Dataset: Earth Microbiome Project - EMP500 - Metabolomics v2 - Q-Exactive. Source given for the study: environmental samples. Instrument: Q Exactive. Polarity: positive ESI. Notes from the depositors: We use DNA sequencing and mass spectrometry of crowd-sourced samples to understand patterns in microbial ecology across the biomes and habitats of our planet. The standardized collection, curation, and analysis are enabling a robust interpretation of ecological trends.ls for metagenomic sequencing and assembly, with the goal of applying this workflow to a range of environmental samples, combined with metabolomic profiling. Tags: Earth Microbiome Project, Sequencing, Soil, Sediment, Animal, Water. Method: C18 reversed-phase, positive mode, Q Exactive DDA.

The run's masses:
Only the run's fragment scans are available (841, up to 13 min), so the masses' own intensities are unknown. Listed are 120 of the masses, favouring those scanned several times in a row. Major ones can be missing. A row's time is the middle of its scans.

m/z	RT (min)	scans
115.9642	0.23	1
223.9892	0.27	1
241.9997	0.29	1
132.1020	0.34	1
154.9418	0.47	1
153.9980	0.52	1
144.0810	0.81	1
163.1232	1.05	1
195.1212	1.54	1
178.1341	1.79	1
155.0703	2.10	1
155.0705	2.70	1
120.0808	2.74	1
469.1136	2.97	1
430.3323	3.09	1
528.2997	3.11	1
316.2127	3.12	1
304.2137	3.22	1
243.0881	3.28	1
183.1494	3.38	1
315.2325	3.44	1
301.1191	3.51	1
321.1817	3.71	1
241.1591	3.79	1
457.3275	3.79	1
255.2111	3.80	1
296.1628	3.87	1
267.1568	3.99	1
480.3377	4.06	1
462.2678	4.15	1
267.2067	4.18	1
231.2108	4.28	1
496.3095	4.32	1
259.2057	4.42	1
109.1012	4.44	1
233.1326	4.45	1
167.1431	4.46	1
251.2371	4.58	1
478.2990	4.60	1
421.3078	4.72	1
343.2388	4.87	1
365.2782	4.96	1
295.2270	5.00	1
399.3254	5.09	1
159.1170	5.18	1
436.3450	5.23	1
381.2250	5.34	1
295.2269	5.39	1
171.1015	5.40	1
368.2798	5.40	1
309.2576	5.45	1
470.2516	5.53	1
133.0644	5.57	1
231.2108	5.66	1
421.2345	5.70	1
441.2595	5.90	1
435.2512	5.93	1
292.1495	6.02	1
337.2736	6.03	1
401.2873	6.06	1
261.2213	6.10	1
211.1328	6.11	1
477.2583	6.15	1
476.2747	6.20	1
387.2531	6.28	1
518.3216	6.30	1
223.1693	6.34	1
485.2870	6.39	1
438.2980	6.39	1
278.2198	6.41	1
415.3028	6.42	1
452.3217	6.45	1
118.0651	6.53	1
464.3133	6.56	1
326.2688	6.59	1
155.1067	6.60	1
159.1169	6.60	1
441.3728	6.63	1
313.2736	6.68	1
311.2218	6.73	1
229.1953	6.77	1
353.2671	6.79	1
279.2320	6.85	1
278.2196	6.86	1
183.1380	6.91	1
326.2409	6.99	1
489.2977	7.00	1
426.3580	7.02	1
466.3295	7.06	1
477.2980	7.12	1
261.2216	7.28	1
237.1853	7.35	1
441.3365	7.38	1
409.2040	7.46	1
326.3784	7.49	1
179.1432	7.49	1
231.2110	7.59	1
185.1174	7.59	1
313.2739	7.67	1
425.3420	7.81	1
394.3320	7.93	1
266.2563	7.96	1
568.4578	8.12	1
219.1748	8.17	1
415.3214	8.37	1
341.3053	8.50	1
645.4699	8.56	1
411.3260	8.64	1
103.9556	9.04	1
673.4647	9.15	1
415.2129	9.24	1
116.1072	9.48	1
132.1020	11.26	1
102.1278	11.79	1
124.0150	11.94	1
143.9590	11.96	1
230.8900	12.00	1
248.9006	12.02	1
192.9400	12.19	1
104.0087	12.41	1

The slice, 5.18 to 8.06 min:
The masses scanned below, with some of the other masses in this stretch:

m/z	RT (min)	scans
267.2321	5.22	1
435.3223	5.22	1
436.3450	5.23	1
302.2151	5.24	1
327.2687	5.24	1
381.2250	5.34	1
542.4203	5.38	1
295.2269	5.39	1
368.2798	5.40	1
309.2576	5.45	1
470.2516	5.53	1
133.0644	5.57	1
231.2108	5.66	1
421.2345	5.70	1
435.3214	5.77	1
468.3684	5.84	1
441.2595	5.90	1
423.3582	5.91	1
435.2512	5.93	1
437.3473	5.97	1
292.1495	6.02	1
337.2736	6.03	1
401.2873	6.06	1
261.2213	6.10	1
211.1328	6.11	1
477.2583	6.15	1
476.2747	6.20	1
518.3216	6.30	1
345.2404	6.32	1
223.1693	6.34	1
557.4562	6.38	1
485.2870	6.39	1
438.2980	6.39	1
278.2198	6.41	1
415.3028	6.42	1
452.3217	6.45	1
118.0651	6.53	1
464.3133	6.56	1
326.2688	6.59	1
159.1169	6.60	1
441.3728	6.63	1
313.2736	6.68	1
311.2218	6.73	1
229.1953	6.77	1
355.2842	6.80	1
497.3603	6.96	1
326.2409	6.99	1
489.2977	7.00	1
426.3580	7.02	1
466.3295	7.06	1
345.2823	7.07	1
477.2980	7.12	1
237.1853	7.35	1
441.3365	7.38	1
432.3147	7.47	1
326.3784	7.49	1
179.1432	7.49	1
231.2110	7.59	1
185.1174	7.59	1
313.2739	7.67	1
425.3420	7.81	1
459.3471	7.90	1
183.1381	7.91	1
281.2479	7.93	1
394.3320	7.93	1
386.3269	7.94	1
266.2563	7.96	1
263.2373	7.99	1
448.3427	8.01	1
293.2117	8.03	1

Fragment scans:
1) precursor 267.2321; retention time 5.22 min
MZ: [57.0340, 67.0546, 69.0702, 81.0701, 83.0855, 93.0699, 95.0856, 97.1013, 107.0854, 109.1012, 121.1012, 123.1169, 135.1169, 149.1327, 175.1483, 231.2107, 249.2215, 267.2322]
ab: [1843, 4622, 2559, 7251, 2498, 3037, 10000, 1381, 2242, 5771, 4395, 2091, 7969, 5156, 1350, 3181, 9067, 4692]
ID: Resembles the [M+H]+ spectrum of FA 16:1 (m/z 255.2319); the precursor differs by +C. Formula C17H30O2, [M+H]+. The formula is firmer than the structure.
Peak assignments:
  57.0340 = C3H5O+
  67.0546 = C5H7+
  69.0702 = C5H9+
  81.0701 = C6H9+
  83.0855 = C6H11+
  93.0699 = C7H9+
  95.0856 = C7H11+
  97.1013 = C7H13+
  107.0854 = C8H11+
  109.1012 = C8H13+
  123.1169 = C9H15+
  135.1169 = C10H15+
  149.1327 = C11H17+
  231.2107 = C17H27+
  249.2215 = C17H29O+
  267.2322 = C17H31O2+ precursor

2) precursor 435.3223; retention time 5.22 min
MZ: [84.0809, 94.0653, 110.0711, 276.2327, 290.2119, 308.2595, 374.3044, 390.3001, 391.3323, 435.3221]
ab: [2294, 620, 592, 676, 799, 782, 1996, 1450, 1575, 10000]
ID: Best ion formula, uncertain: C25H43N2O4+.
Peak assignments:
  84.0809 = C5H10N+
  94.0653 = C6H8N+
  276.2327 = C18H30NO+
  290.2119 = C18H28NO2+
  308.2595 = C19H34NO2+
  374.3044 = C24H40NO2+
  390.3001 = C24H40NO3+
  391.3323 = C24H43N2O2+
  435.3221 = C25H43N2O4+ precursor

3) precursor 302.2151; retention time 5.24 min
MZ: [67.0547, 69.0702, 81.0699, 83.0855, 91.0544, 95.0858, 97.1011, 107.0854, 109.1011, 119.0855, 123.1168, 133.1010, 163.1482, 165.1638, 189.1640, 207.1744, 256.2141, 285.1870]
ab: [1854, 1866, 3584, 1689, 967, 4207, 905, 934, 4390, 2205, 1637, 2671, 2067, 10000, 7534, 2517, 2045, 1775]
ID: Best ion formula, uncertain: C16H32NO2S+.
Peak assignments:
  67.0547 = C5H7+
  69.0702 = C5H9+
  81.0699 = C6H9+
  83.0855 = C6H11+
  91.0544 = C7H7+
  95.0858 = C7H11+
  97.1011 = C7H13+
  107.0854 = C8H11+
  109.1011 = C8H13+
  119.0855 = C9H11+
  123.1168 = C9H15+
  133.1010 = C10H13+
  163.1482 = C12H19+
  165.1638 = C12H21+
  189.1640 = C14H21+
  207.1744 = C14H23O+

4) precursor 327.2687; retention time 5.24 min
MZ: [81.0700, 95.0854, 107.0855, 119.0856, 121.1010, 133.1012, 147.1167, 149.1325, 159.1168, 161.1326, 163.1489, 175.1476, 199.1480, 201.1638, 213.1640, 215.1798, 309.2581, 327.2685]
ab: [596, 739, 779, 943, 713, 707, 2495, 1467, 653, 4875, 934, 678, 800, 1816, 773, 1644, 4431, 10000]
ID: Ion formula C23H35O+; adduct and structure open.
Possible structures for C23H34O [M+H]+ (probability):
  C=C1C=CCC23CCC4C(CCC5CC(O)CCC54C)C2CCC13, p=7%
  C#CC(C)C1CCC2C3CC=C4CC(O)CCC4(C)C3CCC12C, p=6%
  CC1CC(O)CC2CCC3=C4CCC5CCCCC5C4=CCC3C12, p=3%
  something else, p=84%
Peak assignments:
  81.0700 = C6H9+
  95.0854 = C7H11+
  107.0855 = C8H11+
  119.0856 = C9H11+
  133.1012 = C10H13+
  147.1167 = C11H15+
  149.1325 = C11H17+
  159.1168 = C12H15+
  161.1326 = C12H17+
  163.1489 = C12H19+
  175.1476 = C13H19+
  199.1480 = C15H19+
  201.1638 = C15H21+
  213.1640 = C16H21+
  215.1798 = C16H23+
  309.2581 = C23H33+
  327.2685 = C23H35O+ precursor

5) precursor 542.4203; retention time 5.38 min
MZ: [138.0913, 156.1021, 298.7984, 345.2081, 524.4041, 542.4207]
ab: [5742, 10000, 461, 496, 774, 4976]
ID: Ion formula C34H56NO4+; adduct and structure open.
Possible structures for C34H55NO4 [M+H]+ (probability):
  CCC1CCC2C(CC3C4CCC5C(C)(C)C(OC6CN(C(=O)C(C)C)CCO6)CCC56CC46CCC23C)O1, p=11%
  something else, p=89%
Peak assignments:
  138.0913 = C8H12NO+
  156.1021 = C8H14NO2+
  542.4207 = C34H56NO4+ precursor

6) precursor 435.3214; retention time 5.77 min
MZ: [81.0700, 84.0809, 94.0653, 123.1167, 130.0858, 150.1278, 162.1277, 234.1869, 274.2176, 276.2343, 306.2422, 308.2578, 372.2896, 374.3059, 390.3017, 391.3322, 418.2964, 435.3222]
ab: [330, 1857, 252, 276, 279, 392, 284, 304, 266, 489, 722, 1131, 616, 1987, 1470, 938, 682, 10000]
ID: Best ion formula, uncertain: C25H43N2O4+.
Peak assignments:
  81.0700 = C6H9+
  84.0809 = C5H10N+
  94.0653 = C6H8N+
  123.1167 = C9H15+
  130.0858 = C6H12NO2+
  150.1278 = C10H16N+
  162.1277 = C11H16N+
  274.2176 = C18H28NO+
  306.2422 = C19H32NO2+
  308.2578 = C19H34NO2+
  372.2896 = C24H38NO2+
  374.3059 = C24H40NO2+
  390.3017 = C24H40NO3+
  391.3322 = C24H43N2O2+
  418.2964 = C25H40NO4+
  435.3222 = C25H43N2O4+ precursor

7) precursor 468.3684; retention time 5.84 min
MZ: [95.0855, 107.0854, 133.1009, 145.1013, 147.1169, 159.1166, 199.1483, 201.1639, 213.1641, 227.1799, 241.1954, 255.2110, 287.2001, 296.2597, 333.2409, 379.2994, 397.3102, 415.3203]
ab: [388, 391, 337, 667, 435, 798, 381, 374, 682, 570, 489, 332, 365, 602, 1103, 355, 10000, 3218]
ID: trihydroxycholestanoic acid, C27H46O5, [M+NH4]+, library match (level 2). SMILES CC(CCCC(C)C1CCC2C3C(O)CC4CC(O)CCC4(C)C3CC(O)C12C)C(=O)O.
Peak assignments:
  95.0855 = C7H11+
  107.0854 = C8H11+
  133.1009 = C10H13+
  145.1013 = C11H13+
  147.1169 = C11H15+
  159.1166 = C12H15+
  199.1483 = C15H19+
  201.1639 = C15H21+
  213.1641 = C16H21+
  227.1799 = C17H23+
  241.1954 = C18H25+
  255.2110 = C19H27+
  379.2994 = C27H39O+
  397.3102 = C27H41O2+
  415.3203 = C27H43O3+

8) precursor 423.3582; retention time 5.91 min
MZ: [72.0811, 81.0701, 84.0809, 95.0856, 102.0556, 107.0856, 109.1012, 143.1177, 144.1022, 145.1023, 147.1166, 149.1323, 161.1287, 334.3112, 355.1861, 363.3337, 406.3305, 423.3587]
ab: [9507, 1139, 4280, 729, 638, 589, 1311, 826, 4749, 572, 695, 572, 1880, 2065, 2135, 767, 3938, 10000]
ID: Ion C25H47N2O3+, likely [M+H]+ of C25H46N2O3; structure open.
Peak assignments:
  72.0811 = C4H10N+
  81.0701 = C6H9+
  84.0809 = C5H10N+
  95.0856 = C7H11+
  102.0556 = C4H8NO2+
  107.0856 = C8H11+
  109.1012 = C8H13+
  143.1177 = C7H15N2O+
  144.1022 = C7H14NO2+
  147.1166 = C11H15+
  149.1323 = C11H17+
  161.1287 = C7H17N2O2+
  334.3112 = C22H40NO+
  406.3305 = C25H44NO3+
  423.3587 = C25H47N2O3+ precursor

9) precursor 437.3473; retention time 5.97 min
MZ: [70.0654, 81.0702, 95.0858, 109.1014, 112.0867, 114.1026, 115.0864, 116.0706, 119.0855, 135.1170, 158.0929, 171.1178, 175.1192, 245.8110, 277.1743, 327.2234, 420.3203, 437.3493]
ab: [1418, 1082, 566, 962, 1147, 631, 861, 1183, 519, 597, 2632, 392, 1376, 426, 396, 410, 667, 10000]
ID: Ion C24H45N4O3+, likely [M+H]+ of C24H44N4O3; structure open. Class: Carboxylic acids and derivatives.
Peak assignments:
  70.0654 = C4H8N+
  81.0702 = C6H9+
  95.0858 = C7H11+
  109.1014 = C8H13+
  112.0867 = C5H10N3+
  114.1026 = C5H12N3+
  115.0864 = C5H11N2O+
  116.0706 = C5H10NO2+
  119.0855 = C9H11+
  135.1170 = C10H15+
  158.0929 = C6H12N3O2+
  171.1178 = C13H15+
  175.1192 = C6H15N4O2+
  437.3493 = C24H45N4O3+ precursor

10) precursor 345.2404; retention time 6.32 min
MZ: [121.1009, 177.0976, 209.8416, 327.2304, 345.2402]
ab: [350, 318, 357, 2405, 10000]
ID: Ion formula C20H34NaO3+; adduct and structure open.
Peak assignments:
  327.2304 = C20H32NaO2+
  345.2402 = C20H34NaO3+ precursor

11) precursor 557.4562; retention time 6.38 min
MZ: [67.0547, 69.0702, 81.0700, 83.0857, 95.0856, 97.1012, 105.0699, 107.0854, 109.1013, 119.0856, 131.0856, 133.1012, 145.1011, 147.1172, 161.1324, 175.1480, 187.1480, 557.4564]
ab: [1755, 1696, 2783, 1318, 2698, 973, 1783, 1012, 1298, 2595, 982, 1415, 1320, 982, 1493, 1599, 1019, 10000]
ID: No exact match. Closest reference: DG 36:6 ([M+H]+ 613.4827), shifted by -56.0262 (-C3H4O). Ion C36H61O4+, neutral C36H60O4. The formula is firmer than the structure.
Peak assignments:
  67.0547 = C5H7+
  69.0702 = C5H9+
  81.0700 = C6H9+
  83.0857 = C6H11+
  95.0856 = C7H11+
  97.1012 = C7H13+
  105.0699 = C8H9+
  107.0854 = C8H11+
  109.1013 = C8H13+
  119.0856 = C9H11+
  131.0856 = C10H11+
  133.1012 = C10H13+
  145.1011 = C11H13+
  147.1172 = C11H15+
  161.1324 = C12H17+
  175.1480 = C13H19+
  187.1480 = C14H19+
  557.4564 = C36H61O4+ precursor

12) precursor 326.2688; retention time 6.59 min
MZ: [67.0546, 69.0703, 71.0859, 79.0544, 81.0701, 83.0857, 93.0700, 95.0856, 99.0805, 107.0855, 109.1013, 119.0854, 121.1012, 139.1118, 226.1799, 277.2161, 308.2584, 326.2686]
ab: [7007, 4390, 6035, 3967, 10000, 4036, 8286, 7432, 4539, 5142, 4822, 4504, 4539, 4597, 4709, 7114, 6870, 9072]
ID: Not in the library, but it fragments like FA 18:2;O offset by +29.0265 = +CH3N. That gives C19H35NO3 ([M+H]+). The formula is firmer than the structure.
Peak assignments:
  67.0546 = C5H7+
  69.0703 = C5H9+
  71.0859 = C5H11+
  79.0544 = C6H7+
  81.0701 = C6H9+
  83.0857 = C6H11+
  93.0700 = C7H9+
  95.0856 = C7H11+
  99.0805 = C6H11O+
  107.0855 = C8H11+
  109.1013 = C8H13+
  119.0854 = C9H11+
  139.1118 = C9H15O+
  308.2584 = C19H34NO2+
  326.2686 = C19H36NO3+ precursor

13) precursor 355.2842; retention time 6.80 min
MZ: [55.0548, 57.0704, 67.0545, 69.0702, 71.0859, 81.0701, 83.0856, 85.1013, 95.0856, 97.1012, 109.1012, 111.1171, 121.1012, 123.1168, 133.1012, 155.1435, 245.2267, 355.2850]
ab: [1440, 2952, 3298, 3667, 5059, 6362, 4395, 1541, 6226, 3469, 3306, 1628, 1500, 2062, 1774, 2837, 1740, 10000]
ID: Ion formula C21H39O4+; adduct and structure open.
Peak assignments:
  55.0548 = C4H7+
  57.0704 = C4H9+
  67.0545 = C5H7+
  69.0702 = C5H9+
  71.0859 = C5H11+
  81.0701 = C6H9+
  83.0856 = C6H11+
  85.1013 = C6H13+
  95.0856 = C7H11+
  97.1012 = C7H13+
  109.1012 = C8H13+
  111.1171 = C8H15+
  123.1168 = C9H15+
  133.1012 = C10H13+
  155.1435 = C10H19O+
  245.2267 = C18H29+
  355.2850 = C21H39O4+ precursor

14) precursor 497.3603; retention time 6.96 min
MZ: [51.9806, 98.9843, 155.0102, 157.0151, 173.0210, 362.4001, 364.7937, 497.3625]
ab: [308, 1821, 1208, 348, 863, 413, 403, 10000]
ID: Ion formula C30H50NaO4+; adduct and structure open. This ion alone may not settle the call.
Peak assignments:
  173.0210 = C8H6NaO3+
  497.3625 = C30H50NaO4+ precursor

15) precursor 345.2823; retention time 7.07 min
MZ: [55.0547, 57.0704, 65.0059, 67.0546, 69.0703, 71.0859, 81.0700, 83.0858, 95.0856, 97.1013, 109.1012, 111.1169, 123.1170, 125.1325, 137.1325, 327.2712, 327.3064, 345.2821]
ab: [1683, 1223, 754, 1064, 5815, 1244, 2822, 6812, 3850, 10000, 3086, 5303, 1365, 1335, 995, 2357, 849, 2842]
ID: Level 4: C20H40O2S | [M+H]+.
Peak assignments:
  55.0547 = C4H7+
  57.0704 = C4H9+
  65.0059 = CH5OS+
  67.0546 = C5H7+
  69.0703 = C5H9+
  71.0859 = C5H11+
  81.0700 = C6H9+
  83.0858 = C6H11+
  95.0856 = C7H11+
  97.1013 = C7H13+
  109.1012 = C8H13+
  111.1169 = C8H15+
  123.1170 = C9H15+
  125.1325 = C9H17+
  137.1325 = C10H17+
  327.2712 = C20H39OS+
  345.2821 = C20H41O2S+ precursor

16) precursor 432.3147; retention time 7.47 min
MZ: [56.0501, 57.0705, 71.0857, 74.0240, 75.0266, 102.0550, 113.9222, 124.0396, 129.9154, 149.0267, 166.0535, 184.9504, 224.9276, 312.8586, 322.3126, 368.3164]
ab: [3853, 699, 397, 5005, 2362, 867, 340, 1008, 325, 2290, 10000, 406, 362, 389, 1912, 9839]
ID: Ion C23H46NO4S+, likely [M+H]+ of C23H45NO4S; structure open.
Possible structures for C23H45NO4S [M+H]+ (probability):
  4-methylsulfinyl-2-(octadecanoylamino)butanoic acid, CCCCCCCCCCCCCCCCCC(=O)NC(CCS(C)=O)C(=O)O (in silico), p=17%
  something else, p=83%
Peak assignments:
  56.0501 = C3H6N+
  57.0705 = C4H9+
  74.0240 = C2H4NO2+
  102.0550 = C4H8NO2+
  124.0396 = C6H6NO2+
  149.0267 = C5H9O3S+
  166.0535 = C5H12NO3S+
  368.3164 = C22H42NO3+

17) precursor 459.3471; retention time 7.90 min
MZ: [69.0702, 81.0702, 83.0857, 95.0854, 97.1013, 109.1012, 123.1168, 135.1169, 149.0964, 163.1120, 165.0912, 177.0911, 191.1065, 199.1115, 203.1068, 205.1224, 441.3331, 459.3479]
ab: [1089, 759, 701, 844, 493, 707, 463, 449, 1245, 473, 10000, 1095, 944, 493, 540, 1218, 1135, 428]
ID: Ion formula C29H47O4+; adduct and structure open. Class: Prenol lipids.
Peak assignments:
  69.0702 = C5H9+
  81.0702 = C6H9+
  83.0857 = C6H11+
  95.0854 = C7H11+
  97.1013 = C7H13+
  109.1012 = C8H13+
  123.1168 = C9H15+
  135.1169 = C10H15+
  149.0964 = C10H13O+
  163.1120 = C11H15O+
  165.0912 = C10H13O2+
  177.0911 = C11H13O2+
  191.1065 = C12H15O2+
  199.1115 = C14H15O+
  203.1068 = C13H15O2+
  205.1224 = C13H17O2+
  459.3479 = C29H47O4+ precursor

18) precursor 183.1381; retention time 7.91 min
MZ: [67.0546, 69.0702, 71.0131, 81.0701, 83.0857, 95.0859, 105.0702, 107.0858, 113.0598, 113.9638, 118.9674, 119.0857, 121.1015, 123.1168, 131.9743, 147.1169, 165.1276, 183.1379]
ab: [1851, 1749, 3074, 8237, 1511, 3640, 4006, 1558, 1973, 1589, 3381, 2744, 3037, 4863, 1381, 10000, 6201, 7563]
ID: Ion formula C11H19O2+; adduct and structure open.
Peak assignments:
  67.0546 = C5H7+
  69.0702 = C5H9+
  71.0131 = C3H3O2+
  81.0701 = C6H9+
  83.0857 = C6H11+
  95.0859 = C7H11+
  105.0702 = C8H9+
  107.0858 = C8H11+
  113.0598 = C6H9O2+
  119.0857 = C9H11+
  123.1168 = C9H15+
  147.1169 = C11H15+
  165.1276 = C11H17O+
  183.1379 = C11H19O2+ precursor

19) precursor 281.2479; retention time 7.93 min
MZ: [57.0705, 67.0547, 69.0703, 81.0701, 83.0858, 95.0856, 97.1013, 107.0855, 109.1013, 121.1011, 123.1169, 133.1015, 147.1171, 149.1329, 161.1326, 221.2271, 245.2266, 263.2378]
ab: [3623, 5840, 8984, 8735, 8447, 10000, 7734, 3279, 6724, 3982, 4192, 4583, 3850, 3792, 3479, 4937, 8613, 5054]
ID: Ion formula C18H33O2+; adduct and structure open.
Peak assignments:
  57.0705 = C4H9+
  67.0547 = C5H7+
  69.0703 = C5H9+
  81.0701 = C6H9+
  83.0858 = C6H11+
  95.0856 = C7H11+
  97.1013 = C7H13+
  107.0855 = C8H11+
  109.1013 = C8H13+
  123.1169 = C9H15+
  133.1015 = C10H13+
  147.1171 = C11H15+
  149.1329 = C11H17+
  221.2271 = C16H29+
  245.2266 = C18H29+
  263.2378 = C18H31O+

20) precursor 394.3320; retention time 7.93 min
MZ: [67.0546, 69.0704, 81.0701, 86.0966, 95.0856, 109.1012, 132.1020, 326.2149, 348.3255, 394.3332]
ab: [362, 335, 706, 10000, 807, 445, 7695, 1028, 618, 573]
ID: Lipid FA 18:2 amide of leucine (C24H43NO3, [M+H]+), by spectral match. Double-bond position and branching are not determined.
Peak assignments:
  67.0546 = C5H7+
  69.0704 = C5H9+
  81.0701 = C6H9+
  86.0966 = C5H12N+
  95.0856 = C7H11+
  109.1012 = C8H13+
  132.1020 = C6H14NO2+
  348.3255 = C23H42NO+
  394.3332 = C24H44NO3+ precursor

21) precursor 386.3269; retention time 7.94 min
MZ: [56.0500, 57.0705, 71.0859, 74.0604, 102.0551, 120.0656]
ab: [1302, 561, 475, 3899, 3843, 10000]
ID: Ion formula C22H44NO4+; adduct and structure open.
Peak assignments:
  56.0500 = C3H6N+
  57.0705 = C4H9+
  71.0859 = C5H11+
  74.0604 = C3H8NO+
  102.0551 = C4H8NO2+
  120.0656 = C4H10NO3+

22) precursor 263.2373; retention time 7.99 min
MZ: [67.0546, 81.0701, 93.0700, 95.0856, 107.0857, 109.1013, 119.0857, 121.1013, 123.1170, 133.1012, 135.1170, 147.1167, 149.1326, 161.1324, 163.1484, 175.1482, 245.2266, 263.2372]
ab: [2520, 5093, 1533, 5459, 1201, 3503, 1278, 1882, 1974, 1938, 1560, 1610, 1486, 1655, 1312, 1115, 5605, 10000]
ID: Ion formula C18H31O+; adduct and structure open.
Peak assignments:
  67.0546 = C5H7+
  81.0701 = C6H9+
  93.0700 = C7H9+
  95.0856 = C7H11+
  107.0857 = C8H11+
  109.1013 = C8H13+
  119.0857 = C9H11+
  123.1170 = C9H15+
  133.1012 = C10H13+
  135.1170 = C10H15+
  147.1167 = C11H15+
  149.1326 = C11H17+
  161.1324 = C12H17+
  163.1484 = C12H19+
  175.1482 = C13H19+
  245.2266 = C18H29+
  263.2372 = C18H31O+ precursor

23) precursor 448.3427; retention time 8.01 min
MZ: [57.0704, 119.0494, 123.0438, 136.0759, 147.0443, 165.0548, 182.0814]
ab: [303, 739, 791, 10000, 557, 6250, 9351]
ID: C27H45NO4, [M+H]+, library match (level 2). SMILES CCCCCCCCCCCCCCCCCC(=O)NC(Cc1ccc(O)cc1)C(=O)O The spectrum does not place double bonds or branches.
Peak assignments:
  119.0494 = C8H7O+
  123.0438 = C7H7O2+
  136.0759 = C8H10NO+
  147.0443 = C9H7O2+
  165.0548 = C9H9O3+
  182.0814 = C9H12NO3+

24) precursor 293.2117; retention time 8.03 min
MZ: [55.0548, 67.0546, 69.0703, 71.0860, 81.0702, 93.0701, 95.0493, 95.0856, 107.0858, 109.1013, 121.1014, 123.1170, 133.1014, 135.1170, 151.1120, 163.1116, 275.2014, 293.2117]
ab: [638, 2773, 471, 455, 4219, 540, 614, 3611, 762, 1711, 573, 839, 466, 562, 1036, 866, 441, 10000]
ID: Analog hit: FA 18:2;O | [M+H-H2O]+ | delta +13.9793 | +O -H2. That gives C18H29O3+. Most simply CH2 oxidized to a carbonyl, position undetermined. The formula is firmer than the structure.
Peak assignments:
  55.0548 = C4H7+
  67.0546 = C5H7+
  69.0703 = C5H9+
  71.0860 = C5H11+
  81.0702 = C6H9+
  93.0701 = C7H9+
  95.0493 = C6H7O+
  95.0856 = C7H11+
  107.0858 = C8H11+
  109.1013 = C8H13+
  123.1170 = C9H15+
  133.1014 = C10H13+
  135.1170 = C10H15+
  151.1120 = C10H15O+
  163.1116 = C11H15O+
  275.2014 = C18H27O2+
  293.2117 = C18H29O3+ precursor

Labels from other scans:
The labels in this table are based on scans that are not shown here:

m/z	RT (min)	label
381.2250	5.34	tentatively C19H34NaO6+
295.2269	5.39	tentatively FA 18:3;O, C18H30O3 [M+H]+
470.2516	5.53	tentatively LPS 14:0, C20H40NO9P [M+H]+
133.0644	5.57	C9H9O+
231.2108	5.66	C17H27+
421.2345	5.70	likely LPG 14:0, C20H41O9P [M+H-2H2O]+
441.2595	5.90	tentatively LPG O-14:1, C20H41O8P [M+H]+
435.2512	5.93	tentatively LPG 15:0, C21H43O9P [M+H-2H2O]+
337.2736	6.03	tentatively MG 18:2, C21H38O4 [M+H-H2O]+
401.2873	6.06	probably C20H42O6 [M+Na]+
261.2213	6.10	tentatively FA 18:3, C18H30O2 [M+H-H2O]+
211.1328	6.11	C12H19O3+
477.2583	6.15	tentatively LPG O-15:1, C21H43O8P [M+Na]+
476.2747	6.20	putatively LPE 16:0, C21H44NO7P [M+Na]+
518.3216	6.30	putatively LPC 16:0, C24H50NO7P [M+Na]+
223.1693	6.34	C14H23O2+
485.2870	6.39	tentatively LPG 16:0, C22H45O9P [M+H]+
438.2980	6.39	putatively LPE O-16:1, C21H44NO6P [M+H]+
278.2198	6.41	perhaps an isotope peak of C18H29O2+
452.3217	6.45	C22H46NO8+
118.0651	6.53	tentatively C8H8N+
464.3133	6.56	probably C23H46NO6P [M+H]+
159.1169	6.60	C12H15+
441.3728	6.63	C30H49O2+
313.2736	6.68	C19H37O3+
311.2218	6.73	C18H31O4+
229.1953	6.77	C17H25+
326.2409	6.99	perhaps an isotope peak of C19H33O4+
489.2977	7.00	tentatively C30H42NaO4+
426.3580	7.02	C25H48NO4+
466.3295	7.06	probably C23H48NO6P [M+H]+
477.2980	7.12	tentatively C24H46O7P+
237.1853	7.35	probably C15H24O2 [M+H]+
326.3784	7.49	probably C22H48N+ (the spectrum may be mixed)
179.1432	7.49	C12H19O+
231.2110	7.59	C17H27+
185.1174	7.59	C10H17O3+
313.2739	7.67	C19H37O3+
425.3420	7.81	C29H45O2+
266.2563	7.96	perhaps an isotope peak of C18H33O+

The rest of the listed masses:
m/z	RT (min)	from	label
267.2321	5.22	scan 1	probably C17H30O2 [M+H]+
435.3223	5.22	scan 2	tentatively C25H43N2O4+
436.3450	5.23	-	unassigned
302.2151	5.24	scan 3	tentatively C16H32NO2S+
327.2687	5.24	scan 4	C23H35O+
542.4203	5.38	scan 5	C34H56NO4+
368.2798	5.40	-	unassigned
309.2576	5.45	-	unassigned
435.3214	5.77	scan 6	tentatively C25H43N2O4+
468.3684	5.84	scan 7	putatively trihydroxycholestanoic acid, C27H46O5 [M+NH4]+
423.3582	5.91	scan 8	probably C25H46N2O3 [M+H]+
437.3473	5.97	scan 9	probably C24H44N4O3 [M+H]+
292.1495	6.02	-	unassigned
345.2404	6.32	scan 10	C20H34NaO3+
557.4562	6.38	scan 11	probably C36H60O4 [M+H]+
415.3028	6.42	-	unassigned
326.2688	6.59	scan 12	probably C19H35NO3 [M+H]+
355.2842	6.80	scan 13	C21H39O4+
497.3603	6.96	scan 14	probably C30H50NaO4+
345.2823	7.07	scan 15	probably C20H40O2S [M+H]+
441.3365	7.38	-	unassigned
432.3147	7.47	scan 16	probably C23H45NO4S [M+H]+
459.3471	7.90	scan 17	C29H47O4+
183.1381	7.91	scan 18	C11H19O2+
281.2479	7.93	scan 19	C18H33O2+
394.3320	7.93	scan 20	putatively FA 18:2 amide of leucine, C24H43NO3 [M+H]+
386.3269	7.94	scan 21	C22H44NO4+
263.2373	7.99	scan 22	C18H31O+
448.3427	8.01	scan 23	putatively CCCCCCCCCCCCCCCCCC(=O)NC(Cc1ccc(O)cc1)C(=O)O or an isomer, C27H45NO4 [M+H]+
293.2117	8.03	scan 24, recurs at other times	C18H29O3+ (perhaps background, or a peak's tail)